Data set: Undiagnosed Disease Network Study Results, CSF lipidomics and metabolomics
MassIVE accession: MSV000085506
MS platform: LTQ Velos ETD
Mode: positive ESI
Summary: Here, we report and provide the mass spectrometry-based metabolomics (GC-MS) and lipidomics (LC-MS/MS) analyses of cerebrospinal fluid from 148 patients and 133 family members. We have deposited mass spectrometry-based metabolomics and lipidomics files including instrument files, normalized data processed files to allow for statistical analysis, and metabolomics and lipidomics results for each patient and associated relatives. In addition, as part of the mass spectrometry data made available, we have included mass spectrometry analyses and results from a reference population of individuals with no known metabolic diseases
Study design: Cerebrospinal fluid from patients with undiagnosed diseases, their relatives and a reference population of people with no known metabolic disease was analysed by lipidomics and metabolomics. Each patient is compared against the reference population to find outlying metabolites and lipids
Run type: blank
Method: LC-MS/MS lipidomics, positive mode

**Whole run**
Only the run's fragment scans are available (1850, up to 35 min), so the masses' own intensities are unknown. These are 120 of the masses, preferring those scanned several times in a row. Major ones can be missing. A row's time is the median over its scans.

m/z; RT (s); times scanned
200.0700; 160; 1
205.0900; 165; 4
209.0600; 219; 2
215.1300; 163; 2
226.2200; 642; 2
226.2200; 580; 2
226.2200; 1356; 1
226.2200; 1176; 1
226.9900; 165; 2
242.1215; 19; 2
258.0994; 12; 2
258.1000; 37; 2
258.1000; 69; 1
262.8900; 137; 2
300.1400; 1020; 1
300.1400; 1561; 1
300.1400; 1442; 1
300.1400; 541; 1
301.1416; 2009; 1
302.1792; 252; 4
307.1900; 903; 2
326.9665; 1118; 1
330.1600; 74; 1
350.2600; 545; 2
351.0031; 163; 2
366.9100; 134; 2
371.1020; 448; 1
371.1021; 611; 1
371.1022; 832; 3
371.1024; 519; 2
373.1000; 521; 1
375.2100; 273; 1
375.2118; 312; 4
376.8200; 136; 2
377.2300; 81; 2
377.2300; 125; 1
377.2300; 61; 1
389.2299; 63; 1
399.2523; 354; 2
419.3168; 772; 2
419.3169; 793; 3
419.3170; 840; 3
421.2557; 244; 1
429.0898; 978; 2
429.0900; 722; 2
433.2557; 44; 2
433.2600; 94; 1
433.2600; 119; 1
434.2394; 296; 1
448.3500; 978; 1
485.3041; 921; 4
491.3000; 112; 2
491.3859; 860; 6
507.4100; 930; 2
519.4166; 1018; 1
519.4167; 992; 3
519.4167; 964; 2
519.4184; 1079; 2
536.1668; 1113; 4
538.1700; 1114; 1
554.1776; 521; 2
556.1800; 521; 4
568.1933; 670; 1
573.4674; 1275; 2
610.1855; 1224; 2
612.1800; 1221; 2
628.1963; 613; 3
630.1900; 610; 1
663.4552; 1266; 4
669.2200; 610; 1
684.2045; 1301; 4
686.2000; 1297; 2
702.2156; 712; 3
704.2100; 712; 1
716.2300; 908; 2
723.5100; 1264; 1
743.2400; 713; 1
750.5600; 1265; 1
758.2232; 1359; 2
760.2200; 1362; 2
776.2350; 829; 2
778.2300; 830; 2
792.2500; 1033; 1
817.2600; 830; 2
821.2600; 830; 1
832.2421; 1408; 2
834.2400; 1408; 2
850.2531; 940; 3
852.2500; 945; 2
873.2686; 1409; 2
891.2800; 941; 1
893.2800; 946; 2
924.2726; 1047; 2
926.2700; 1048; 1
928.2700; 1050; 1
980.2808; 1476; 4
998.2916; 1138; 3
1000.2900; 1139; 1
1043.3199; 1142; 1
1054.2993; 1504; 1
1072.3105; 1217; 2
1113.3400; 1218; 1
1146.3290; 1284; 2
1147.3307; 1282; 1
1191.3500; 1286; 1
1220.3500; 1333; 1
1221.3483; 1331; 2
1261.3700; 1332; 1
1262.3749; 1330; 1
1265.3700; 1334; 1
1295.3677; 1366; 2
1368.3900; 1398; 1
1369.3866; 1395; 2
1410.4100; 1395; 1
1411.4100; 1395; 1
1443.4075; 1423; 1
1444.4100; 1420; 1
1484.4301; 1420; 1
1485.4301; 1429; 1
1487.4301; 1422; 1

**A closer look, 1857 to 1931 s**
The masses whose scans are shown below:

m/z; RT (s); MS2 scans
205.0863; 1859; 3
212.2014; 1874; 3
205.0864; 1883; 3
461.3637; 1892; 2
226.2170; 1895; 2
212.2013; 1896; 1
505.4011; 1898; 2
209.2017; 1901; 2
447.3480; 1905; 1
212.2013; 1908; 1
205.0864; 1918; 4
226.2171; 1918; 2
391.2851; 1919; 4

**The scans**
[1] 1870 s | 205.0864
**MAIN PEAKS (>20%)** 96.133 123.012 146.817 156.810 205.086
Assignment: Best ion formula, uncertain: C12H13O3+. A better scan would help confirm this.

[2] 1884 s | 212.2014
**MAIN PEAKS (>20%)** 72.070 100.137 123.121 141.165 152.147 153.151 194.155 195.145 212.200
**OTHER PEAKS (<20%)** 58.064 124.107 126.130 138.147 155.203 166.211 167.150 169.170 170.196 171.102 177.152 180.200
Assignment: Best ion formula, uncertain: C13H26NO+. Much of the strong signal is not assigned to this ion.

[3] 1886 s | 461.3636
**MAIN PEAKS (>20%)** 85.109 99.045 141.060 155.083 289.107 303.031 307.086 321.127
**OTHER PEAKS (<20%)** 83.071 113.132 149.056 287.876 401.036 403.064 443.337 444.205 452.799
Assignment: Best ion formula, uncertain: C29H49O4+. This ion alone may not settle the call. Much of the strong signal is not assigned to this ion.

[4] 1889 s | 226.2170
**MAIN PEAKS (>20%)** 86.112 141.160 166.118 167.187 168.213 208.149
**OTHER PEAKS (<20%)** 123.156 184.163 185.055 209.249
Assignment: Best ion formula, uncertain: C14H28NO+. A better scan would help confirm this. Much of the strong signal is not assigned to this ion.

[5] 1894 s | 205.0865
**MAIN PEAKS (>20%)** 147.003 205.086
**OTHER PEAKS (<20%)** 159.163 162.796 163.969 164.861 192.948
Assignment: Best ion formula, uncertain: C12H13O3+. A better scan would help confirm this.

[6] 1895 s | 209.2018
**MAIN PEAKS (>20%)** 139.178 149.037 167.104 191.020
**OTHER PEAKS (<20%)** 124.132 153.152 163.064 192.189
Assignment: Best ion formula, uncertain: C13H25N2+. A better scan would help confirm this. Much of the strong signal is not assigned to this ion.

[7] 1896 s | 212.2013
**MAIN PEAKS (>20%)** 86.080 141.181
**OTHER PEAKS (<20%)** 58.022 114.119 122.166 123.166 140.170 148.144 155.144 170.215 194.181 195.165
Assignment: Best ion formula, uncertain: C13H26NO+. A better scan would help confirm this. Much of the strong signal is not assigned to this ion.

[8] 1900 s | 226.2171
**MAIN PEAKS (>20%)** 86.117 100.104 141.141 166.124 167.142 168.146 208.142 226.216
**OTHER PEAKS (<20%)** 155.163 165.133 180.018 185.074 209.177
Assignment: Best ion formula, uncertain: C14H28NO+. A better scan would help confirm this. Much of the strong signal is not assigned to this ion.

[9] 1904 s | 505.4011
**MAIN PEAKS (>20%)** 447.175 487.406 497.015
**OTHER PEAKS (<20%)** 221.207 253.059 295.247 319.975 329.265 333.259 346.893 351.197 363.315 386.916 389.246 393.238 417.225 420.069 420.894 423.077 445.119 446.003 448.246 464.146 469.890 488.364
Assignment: Best ion formula, uncertain: C30H53N2O4+. A better scan would help confirm this.

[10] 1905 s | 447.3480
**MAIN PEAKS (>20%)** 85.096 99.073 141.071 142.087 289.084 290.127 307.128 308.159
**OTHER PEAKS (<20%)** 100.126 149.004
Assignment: Best ion formula, uncertain: C28H47O4+. A better scan would help confirm this. Much of the strong signal is not assigned to this ion.

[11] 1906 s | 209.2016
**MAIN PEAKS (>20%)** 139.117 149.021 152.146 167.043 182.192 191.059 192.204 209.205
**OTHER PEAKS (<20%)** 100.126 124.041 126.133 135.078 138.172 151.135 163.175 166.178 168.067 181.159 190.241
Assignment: Best ion formula, uncertain: C13H25N2+. A better scan would help confirm this. Much of the strong signal is not assigned to this ion.

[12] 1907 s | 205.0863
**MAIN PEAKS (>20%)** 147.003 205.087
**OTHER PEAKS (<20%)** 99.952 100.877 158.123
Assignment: Best ion formula, uncertain: C12H13O3+. A better scan would help confirm this.

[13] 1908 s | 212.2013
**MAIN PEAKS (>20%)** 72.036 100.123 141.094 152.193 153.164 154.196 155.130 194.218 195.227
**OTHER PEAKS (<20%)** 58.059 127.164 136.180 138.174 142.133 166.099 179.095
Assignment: Best ion formula, uncertain: C13H26NO+. Much of the strong signal is not assigned to this ion.

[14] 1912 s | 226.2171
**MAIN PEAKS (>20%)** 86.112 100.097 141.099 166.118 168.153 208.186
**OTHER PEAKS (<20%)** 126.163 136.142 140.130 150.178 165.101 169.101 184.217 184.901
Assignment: Best ion formula, uncertain: C14H28NO+. A better scan would help confirm this. Much of the strong signal is not assigned to this ion.

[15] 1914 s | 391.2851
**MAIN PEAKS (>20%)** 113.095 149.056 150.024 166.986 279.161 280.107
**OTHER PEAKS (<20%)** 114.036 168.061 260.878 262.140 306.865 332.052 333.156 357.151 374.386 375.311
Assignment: Best ion formula, uncertain: C24H39O4+. Much of the strong signal is not assigned to this ion.

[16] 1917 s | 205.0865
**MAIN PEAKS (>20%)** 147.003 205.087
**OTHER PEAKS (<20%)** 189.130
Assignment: Best ion formula, uncertain: C12H13O3+. A better scan would help confirm this.

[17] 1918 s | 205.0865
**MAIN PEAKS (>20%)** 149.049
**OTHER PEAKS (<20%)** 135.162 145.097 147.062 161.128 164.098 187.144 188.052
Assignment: The ion is C12H13O3+. A better scan would help confirm this. Much of the strong signal is not assigned to this ion.

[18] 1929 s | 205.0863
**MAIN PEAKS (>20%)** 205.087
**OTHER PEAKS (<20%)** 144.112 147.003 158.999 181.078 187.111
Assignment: Best ion formula, uncertain: C12H13O3+. A better scan would help confirm this.

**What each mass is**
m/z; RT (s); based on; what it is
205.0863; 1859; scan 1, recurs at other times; tentatively C12H13O3+ (perhaps background, or a peak's tail)
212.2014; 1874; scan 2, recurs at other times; tentatively C13H26NO+ (the spectrum may be mixed) (perhaps background, or a peak's tail)
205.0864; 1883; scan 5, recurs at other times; tentatively C12H13O3+ (perhaps background, or a peak's tail)
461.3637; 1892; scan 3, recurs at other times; tentatively C29H49O4+ (the spectrum may be mixed) (perhaps background, or a peak's tail)
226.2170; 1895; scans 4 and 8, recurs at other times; tentatively C14H28NO+ (the spectrum may be mixed) (perhaps background, or a peak's tail)
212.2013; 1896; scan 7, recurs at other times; tentatively C13H26NO+ (the spectrum may be mixed) (perhaps background, or a peak's tail)
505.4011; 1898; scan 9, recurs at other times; tentatively C30H53N2O4+ (perhaps background, or a peak's tail)
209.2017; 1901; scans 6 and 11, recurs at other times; tentatively C13H25N2+ (the spectrum may be mixed) (perhaps background, or a peak's tail)
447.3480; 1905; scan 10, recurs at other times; tentatively C28H47O4+ (the spectrum may be mixed) (perhaps background, or a peak's tail)
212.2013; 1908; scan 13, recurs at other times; tentatively C13H26NO+ (the spectrum may be mixed) (perhaps background, or a peak's tail)
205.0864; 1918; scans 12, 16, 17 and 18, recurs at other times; tentatively C12H13O3+ (perhaps background, or a peak's tail)
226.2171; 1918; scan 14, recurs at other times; tentatively C14H28NO+ (the spectrum may be mixed) (perhaps background, or a peak's tail)
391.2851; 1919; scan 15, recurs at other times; tentatively C24H39O4+ (the spectrum may be mixed) (perhaps background, or a peak's tail)